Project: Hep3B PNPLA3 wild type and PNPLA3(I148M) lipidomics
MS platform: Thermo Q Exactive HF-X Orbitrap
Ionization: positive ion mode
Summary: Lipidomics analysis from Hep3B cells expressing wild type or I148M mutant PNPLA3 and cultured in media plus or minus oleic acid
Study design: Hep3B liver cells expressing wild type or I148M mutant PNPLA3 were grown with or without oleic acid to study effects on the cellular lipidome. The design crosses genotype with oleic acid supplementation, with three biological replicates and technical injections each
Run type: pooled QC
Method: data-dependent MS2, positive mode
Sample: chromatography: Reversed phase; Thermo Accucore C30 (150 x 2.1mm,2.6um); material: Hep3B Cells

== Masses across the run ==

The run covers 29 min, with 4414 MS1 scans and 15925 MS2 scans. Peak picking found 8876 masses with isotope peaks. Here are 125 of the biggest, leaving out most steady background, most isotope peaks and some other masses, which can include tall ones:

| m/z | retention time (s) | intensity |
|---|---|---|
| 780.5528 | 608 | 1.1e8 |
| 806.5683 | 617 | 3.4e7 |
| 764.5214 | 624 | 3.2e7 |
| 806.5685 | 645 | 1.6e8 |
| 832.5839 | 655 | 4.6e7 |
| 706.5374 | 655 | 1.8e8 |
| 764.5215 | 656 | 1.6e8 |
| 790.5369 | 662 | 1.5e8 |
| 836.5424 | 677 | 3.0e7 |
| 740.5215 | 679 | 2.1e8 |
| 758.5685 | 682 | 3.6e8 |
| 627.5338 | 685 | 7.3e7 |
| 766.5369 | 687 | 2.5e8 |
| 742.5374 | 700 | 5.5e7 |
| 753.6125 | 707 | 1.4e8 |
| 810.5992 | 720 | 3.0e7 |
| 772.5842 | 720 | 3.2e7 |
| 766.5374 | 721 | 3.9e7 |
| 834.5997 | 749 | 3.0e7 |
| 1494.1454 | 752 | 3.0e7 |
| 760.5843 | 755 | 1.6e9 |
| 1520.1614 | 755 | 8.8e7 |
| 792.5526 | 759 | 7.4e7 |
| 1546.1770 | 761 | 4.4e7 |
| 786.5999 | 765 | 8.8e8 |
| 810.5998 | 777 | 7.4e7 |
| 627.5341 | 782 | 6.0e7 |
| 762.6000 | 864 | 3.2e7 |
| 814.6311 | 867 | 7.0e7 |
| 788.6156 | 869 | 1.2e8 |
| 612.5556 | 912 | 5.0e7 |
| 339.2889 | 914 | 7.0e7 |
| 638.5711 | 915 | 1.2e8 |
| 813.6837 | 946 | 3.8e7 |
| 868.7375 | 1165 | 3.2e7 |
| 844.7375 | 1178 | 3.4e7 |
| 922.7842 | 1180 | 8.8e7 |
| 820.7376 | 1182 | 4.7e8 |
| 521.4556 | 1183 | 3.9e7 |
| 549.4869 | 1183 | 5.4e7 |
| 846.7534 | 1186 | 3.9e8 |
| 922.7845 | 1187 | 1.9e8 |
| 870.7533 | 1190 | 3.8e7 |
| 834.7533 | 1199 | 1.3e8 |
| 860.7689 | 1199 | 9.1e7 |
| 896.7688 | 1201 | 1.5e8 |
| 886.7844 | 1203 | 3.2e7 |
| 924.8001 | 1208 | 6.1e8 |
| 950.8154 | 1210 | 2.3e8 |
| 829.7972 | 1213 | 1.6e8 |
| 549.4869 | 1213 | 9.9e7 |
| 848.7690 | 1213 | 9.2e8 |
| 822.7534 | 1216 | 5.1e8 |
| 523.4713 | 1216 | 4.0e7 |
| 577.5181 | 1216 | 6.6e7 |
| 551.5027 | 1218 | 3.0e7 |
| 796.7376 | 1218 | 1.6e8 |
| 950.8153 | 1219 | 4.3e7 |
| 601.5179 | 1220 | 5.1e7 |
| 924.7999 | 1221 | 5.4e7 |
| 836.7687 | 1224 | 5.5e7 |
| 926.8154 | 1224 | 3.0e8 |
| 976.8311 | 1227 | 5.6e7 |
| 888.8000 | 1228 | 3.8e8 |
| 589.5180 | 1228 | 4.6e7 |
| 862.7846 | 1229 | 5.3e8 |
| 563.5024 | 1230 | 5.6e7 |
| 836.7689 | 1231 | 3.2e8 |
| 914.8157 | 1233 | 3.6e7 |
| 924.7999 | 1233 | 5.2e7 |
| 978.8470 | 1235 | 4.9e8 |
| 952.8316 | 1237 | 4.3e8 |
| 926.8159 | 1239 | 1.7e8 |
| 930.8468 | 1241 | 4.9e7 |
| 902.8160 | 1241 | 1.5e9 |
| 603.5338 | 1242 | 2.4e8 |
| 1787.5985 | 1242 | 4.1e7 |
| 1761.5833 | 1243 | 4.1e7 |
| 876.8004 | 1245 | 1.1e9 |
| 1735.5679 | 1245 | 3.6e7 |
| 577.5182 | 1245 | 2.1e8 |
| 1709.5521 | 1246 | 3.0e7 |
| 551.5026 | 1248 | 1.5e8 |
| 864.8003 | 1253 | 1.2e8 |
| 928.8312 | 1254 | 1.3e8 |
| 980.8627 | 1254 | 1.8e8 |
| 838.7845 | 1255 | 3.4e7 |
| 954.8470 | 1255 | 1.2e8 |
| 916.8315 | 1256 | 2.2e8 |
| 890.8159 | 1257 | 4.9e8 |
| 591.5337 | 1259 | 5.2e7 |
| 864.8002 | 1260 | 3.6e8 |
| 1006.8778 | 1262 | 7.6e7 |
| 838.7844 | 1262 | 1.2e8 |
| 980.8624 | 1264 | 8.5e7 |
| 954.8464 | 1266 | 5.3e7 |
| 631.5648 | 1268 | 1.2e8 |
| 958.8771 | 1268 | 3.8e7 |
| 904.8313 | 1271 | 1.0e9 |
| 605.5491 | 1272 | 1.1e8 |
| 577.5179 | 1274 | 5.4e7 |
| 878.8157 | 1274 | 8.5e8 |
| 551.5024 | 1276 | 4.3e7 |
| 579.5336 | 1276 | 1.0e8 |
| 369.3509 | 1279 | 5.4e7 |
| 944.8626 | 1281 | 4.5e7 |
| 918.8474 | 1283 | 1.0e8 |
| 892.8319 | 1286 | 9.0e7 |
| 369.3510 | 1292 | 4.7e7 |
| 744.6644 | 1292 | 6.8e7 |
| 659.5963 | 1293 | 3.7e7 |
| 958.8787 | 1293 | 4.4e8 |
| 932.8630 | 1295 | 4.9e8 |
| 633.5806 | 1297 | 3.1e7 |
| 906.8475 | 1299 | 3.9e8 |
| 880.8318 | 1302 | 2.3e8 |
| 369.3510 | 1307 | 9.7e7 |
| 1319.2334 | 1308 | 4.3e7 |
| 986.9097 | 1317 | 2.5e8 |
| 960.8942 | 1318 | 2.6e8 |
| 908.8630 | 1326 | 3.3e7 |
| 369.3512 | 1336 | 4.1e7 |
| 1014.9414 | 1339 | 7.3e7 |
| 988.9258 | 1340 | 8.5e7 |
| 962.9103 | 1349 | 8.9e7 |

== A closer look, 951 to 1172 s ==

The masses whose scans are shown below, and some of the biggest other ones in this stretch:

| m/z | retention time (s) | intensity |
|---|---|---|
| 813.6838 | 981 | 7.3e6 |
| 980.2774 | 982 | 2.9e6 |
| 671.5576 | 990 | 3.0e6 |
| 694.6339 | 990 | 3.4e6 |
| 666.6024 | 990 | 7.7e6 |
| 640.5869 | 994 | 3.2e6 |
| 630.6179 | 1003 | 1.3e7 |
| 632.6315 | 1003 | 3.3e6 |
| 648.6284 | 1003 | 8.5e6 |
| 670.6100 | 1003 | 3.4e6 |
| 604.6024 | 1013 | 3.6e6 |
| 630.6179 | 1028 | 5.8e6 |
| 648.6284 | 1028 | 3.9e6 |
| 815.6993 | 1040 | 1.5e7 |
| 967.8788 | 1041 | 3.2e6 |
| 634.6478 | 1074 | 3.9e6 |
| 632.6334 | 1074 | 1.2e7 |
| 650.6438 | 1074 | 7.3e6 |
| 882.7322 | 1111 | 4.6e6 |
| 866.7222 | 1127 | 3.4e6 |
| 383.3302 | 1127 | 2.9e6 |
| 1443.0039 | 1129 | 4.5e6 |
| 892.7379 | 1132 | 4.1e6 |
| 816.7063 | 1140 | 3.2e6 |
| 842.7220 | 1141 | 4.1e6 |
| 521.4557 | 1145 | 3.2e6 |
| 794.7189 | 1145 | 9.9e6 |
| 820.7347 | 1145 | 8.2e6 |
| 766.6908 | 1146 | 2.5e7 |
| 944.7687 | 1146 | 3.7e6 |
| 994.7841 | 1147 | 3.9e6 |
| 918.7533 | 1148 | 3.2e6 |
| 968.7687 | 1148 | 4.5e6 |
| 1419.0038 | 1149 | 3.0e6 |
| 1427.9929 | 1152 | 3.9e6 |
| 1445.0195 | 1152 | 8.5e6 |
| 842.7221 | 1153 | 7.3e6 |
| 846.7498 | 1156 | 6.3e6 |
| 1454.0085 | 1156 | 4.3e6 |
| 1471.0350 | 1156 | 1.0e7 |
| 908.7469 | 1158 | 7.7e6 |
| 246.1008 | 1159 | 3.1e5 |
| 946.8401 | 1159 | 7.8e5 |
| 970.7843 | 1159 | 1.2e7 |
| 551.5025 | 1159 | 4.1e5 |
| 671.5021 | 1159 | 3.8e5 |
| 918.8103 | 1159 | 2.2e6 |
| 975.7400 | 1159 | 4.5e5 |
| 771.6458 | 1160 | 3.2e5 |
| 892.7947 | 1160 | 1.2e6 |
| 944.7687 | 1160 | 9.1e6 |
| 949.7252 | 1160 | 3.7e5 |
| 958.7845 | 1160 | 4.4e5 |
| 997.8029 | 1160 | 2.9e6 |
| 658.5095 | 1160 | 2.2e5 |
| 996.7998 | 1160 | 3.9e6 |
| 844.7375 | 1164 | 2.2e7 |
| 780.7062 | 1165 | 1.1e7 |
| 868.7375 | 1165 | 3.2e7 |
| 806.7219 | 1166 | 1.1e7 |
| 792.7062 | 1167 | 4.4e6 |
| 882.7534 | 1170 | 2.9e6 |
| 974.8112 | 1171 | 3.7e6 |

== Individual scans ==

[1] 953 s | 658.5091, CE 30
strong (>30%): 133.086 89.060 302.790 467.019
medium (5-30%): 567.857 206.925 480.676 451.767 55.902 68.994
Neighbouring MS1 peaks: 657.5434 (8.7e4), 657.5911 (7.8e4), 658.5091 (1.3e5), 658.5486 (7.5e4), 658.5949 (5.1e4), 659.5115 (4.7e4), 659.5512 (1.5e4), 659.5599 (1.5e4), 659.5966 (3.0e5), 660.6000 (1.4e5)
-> Ion formula probably C33H72NO11+. Much of the strong signal is not assigned to this ion.

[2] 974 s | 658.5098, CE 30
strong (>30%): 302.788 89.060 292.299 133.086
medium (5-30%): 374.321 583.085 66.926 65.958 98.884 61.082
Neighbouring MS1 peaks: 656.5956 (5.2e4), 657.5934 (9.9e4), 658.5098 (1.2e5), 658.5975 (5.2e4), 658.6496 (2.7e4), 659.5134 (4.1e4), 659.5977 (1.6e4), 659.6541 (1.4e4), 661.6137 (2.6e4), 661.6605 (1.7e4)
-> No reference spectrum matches. No confident formula.

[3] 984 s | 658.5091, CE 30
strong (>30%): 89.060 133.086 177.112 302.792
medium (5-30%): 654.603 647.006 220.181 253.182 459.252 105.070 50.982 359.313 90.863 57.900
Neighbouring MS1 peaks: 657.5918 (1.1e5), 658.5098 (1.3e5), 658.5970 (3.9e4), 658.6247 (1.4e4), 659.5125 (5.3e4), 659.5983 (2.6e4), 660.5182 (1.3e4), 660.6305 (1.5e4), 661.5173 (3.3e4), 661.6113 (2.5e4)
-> Ion formula probably C33H72NO11+. The call may need more than this one scan.

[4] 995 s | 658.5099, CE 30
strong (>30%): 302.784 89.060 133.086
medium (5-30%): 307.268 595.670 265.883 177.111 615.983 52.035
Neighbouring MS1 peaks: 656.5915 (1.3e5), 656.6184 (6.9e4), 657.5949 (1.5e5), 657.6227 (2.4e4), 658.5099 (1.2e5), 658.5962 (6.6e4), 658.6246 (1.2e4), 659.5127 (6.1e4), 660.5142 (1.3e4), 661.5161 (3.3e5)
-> Ion formula probably C33H72NO11+. The call may need more than this one scan. Much of the strong signal is not assigned to this ion.

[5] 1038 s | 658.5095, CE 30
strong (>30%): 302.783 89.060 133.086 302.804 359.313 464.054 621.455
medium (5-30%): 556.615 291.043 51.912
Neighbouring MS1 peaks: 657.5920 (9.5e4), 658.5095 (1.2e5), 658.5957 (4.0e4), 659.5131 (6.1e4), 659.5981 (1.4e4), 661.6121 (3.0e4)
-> Ion formula probably C33H72NO11+. Much of the strong signal is not assigned to this ion.

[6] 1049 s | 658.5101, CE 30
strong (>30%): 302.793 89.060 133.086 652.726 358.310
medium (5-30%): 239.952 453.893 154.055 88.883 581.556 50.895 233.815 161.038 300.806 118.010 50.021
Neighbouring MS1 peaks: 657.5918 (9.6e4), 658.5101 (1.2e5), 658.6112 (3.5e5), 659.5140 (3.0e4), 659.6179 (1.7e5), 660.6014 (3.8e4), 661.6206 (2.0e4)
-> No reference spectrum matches. No confident formula. The spectrum may be mixed.

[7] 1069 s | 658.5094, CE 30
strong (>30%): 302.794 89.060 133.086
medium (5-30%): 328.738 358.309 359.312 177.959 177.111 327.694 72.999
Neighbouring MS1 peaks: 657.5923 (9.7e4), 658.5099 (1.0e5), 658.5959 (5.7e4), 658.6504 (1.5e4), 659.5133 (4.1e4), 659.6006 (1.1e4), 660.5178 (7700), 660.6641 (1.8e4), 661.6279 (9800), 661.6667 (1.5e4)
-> Ion formula probably C33H72NO11+.

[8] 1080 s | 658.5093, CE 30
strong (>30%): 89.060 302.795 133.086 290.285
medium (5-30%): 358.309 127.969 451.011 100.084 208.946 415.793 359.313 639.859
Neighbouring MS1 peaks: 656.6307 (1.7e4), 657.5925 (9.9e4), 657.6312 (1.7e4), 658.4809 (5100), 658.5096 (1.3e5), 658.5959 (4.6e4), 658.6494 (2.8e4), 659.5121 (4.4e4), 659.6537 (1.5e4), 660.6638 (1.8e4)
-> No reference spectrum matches. No confident formula.

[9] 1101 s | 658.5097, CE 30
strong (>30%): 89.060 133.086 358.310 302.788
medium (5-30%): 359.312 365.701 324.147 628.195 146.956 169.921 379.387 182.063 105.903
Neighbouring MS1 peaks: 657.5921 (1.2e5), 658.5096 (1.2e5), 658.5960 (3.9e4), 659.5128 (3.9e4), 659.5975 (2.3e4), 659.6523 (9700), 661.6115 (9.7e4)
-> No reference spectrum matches. No confident formula.

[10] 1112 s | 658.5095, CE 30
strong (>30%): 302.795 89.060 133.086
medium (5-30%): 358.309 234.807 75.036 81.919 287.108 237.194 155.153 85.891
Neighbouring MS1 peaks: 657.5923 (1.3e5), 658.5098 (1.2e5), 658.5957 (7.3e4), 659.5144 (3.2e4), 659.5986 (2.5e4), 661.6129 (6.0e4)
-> Ion formula probably C33H72NO11+. Much of the strong signal is not assigned to this ion.

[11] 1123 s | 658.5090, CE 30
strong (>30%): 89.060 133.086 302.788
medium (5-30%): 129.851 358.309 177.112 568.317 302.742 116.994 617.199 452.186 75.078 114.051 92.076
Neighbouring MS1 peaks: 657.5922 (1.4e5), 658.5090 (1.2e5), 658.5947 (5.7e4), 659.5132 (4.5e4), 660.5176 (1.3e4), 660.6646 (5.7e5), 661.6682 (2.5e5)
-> Ion formula probably C33H72NO11+. The call may need more than this one scan. Much of the strong signal is not assigned to this ion.

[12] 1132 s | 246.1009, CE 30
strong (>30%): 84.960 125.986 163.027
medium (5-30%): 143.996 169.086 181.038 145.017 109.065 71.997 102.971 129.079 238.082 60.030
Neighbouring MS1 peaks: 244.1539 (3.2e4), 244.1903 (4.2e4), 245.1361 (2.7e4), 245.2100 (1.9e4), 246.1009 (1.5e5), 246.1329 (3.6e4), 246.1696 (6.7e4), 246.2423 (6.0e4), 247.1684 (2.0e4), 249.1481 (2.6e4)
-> Likely calcium adduct ion: CaC9H20NO4+. The spectrum may be mixed.

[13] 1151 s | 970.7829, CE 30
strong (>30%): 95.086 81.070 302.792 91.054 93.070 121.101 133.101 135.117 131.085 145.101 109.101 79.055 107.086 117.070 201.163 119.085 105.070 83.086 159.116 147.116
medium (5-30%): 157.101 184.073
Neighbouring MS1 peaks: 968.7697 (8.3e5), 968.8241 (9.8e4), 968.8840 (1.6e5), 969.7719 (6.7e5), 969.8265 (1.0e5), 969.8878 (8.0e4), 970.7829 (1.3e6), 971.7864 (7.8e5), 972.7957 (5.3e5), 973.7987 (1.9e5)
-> Ion formula probably C63H104NO6+.
Assigned peaks:
- 79.055 = C6H7+
- 81.070 = C6H9+
- 83.086 = C6H11+
- 91.054 = C7H7+
- 93.070 = C7H9+
- 95.086 = C7H11+
- 105.070 = C8H9+
- 107.086 = C8H11+
- 109.101 = C8H13+
- 117.070 = C9H9+
- 119.085 = C9H11+
- 121.101 = C9H13+
- 131.085 = C10H11+
- 133.101 = C10H13+
- 135.117 = C10H15+
- 145.101 = C11H13+
- 147.116 = C11H15+
- 157.101 = C12H13+
- 159.116 = C12H15+
- 201.163 = C15H21+

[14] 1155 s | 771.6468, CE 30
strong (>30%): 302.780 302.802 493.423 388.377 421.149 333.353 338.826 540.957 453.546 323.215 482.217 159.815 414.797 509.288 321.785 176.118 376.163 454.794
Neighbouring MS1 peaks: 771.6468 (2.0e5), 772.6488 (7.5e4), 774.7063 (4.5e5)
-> The ion is C47H88NaO6+. This ion alone may not settle the call. Much of the strong signal is not assigned to this ion.

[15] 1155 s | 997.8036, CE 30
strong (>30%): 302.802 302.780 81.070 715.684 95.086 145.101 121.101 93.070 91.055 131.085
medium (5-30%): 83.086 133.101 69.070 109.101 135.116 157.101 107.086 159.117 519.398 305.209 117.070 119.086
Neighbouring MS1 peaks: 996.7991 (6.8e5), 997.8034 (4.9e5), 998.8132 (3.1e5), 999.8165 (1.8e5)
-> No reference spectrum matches. No confident formula.

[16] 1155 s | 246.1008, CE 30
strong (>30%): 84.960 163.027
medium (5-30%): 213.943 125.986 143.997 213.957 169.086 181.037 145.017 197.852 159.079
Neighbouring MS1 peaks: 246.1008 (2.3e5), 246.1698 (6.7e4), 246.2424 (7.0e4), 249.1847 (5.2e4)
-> Likely calcium adduct ion: CaC9H20NO4+.

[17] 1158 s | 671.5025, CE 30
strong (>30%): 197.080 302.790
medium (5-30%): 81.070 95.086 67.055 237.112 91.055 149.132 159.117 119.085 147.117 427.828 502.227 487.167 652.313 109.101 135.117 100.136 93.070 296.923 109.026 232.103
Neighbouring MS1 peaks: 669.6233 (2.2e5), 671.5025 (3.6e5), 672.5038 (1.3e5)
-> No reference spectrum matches. No confident formula.

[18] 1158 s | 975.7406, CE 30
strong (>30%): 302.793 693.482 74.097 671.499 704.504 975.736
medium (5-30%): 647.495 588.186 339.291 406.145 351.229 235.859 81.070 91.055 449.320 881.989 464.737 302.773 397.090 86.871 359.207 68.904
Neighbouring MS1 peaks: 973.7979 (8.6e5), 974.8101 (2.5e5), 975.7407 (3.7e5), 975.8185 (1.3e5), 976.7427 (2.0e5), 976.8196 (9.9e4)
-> The ion is C63H100NaO6+. This ion alone may not settle the call. Much of the strong signal is not assigned to this ion.

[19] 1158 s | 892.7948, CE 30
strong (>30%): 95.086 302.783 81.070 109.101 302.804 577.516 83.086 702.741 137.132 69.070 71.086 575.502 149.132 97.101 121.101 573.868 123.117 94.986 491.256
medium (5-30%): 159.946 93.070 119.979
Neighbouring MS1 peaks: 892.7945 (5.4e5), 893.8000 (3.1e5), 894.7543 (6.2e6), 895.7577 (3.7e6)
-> Ion formula probably C55H106NO7+.
Assigned peaks:
- 69.070 = C5H9+
- 71.086 = C5H11+
- 81.070 = C6H9+
- 83.086 = C6H11+
- 93.070 = C7H9+
- 95.086 = C7H11+
- 97.101 = C7H13+
- 109.101 = C8H13+
- 121.101 = C9H13+
- 123.117 = C9H15+
- 137.132 = C10H17+
- 149.132 = C11H17+

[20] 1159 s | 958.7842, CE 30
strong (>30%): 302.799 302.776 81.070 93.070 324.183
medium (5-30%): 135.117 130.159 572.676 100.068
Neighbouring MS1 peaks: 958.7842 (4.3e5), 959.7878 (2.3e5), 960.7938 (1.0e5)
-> Ion formula probably C62H104NO6+.

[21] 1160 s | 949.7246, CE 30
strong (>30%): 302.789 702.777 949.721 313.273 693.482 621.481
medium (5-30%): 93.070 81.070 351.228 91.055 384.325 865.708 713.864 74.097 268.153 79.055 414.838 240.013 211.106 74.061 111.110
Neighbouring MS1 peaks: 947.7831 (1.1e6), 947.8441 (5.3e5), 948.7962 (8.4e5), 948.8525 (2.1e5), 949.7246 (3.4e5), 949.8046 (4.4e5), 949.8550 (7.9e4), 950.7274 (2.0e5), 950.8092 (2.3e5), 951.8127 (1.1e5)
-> The ion is C61H98NaO6+. This ion alone may not settle the call. The spectrum may be mixed.

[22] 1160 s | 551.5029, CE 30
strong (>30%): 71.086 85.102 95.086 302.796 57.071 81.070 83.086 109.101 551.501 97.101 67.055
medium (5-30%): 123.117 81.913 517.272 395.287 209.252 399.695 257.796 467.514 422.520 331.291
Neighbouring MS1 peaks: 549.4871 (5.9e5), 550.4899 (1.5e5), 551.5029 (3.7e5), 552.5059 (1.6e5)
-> Ion formula probably C35H67O4+.
Assigned peaks:
- 57.071 = C4H9+
- 67.055 = C5H7+
- 71.086 = C5H11+
- 81.070 = C6H9+
- 83.086 = C6H11+
- 85.102 = C6H13+
- 95.086 = C7H11+
- 97.101 = C7H13+
- 109.101 = C8H13+
- 123.117 = C9H15+
- 551.501 = C35H67O4+ (precursor)

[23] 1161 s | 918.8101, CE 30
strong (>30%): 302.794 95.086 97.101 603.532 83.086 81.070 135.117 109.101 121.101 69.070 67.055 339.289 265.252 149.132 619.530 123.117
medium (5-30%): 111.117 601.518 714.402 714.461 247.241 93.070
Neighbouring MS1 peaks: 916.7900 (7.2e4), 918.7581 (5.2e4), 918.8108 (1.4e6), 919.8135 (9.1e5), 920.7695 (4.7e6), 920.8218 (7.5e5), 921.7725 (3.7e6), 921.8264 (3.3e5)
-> Ion formula probably C57H108NO7+. A better scan would help confirm this.
Assigned peaks:
- 67.055 = C5H7+
- 69.070 = C5H9+
- 81.070 = C6H9+
- 83.086 = C6H11+
- 93.070 = C7H9+
- 95.086 = C7H11+
- 97.101 = C7H13+
- 109.101 = C8H13+
- 111.117 = C8H15+
- 121.101 = C9H13+
- 123.117 = C9H15+
- 135.117 = C10H15+
- 149.132 = C11H17+
- 619.530 = C39H71O5+

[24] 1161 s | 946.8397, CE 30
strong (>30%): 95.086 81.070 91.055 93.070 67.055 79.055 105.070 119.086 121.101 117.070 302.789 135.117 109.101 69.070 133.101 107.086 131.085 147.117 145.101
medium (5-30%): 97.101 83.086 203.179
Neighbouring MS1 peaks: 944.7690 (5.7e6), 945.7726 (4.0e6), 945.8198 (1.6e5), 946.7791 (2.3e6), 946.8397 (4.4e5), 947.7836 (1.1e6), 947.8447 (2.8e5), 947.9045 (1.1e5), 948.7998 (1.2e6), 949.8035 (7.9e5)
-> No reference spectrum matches. No confident formula. The spectrum may be mixed.

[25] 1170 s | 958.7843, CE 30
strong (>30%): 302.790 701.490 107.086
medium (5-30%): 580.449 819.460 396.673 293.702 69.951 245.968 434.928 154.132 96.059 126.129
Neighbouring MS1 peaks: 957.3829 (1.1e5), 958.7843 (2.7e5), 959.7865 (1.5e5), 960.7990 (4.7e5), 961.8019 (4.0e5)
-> Ion formula probably C62H104NO6+. Much of the strong signal is not assigned to this ion.

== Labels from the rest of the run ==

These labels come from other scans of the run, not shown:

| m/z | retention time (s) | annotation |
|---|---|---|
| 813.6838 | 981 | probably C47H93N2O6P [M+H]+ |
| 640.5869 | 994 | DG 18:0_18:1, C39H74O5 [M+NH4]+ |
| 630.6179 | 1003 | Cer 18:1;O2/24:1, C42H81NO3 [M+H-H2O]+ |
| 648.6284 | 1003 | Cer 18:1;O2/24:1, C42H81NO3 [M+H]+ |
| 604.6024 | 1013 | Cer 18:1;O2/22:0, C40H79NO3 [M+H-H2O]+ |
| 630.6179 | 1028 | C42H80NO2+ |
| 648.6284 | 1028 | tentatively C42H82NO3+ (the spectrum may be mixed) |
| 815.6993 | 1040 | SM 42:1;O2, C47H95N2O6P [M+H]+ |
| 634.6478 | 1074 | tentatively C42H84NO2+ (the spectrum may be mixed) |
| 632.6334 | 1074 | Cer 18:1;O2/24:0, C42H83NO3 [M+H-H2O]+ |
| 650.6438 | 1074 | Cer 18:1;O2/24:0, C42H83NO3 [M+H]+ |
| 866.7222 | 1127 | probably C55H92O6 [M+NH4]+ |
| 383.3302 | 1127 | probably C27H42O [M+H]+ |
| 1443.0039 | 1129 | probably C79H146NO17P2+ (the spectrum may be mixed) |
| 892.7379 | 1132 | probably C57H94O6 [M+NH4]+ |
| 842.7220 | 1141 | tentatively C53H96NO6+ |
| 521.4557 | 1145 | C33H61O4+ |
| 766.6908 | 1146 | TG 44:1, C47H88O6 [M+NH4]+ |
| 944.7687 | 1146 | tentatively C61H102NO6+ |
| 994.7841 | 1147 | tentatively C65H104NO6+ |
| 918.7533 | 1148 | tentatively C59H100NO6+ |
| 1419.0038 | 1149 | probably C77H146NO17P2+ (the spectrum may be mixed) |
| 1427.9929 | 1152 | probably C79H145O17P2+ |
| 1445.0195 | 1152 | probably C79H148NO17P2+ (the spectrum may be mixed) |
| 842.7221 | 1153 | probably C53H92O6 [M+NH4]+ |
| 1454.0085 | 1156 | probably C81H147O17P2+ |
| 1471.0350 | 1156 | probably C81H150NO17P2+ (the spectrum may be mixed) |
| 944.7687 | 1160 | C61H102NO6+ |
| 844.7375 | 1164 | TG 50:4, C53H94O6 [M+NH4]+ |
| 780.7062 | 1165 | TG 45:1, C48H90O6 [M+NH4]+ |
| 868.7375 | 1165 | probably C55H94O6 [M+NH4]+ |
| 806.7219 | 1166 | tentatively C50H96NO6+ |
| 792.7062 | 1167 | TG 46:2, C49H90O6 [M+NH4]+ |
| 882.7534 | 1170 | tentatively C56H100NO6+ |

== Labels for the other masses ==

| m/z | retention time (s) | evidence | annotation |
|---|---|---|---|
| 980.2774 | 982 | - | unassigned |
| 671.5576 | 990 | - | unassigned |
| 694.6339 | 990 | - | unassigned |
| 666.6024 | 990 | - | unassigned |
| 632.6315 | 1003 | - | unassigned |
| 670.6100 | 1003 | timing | probably [M+Na]+ of the molecule that gives 648.6284 (Cer 18:1;O2/24:1) |
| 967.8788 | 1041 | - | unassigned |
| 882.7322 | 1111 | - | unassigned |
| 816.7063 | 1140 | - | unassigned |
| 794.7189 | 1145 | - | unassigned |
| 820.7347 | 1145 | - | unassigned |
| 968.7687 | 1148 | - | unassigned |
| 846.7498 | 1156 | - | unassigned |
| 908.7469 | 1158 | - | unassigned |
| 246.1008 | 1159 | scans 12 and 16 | probably a calcium adduct ion |
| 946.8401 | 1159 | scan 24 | unassigned |
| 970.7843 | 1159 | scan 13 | tentatively C63H104NO6+ |
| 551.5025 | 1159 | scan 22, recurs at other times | tentatively C35H67O4+ (perhaps background, or a peak's tail) |
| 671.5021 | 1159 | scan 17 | unassigned |
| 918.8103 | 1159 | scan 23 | tentatively C57H108NO7+ |
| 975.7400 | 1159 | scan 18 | probably C63H100NaO6+ (the spectrum may be mixed) |
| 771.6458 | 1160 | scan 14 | probably C47H88NaO6+ (the spectrum may be mixed) |
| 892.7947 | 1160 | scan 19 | tentatively C55H106NO7+ |
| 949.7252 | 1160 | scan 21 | probably C61H98NaO6+ (the spectrum may be mixed) |
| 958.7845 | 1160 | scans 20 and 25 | tentatively C62H104NO6+ |
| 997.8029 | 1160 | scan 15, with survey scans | probably an isotope peak of 996.7998 |
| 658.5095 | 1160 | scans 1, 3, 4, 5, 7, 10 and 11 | tentatively C33H72NO11+ (the spectrum may be mixed) |
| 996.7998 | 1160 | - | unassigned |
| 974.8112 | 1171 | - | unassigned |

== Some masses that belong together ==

- At 1003 s, 2 masses probably come from one molecule, Cer 18:1;O2/24:1 (C42H81NO3): 648.6284 [M+H]+ and 670.6100 [M+Na]+.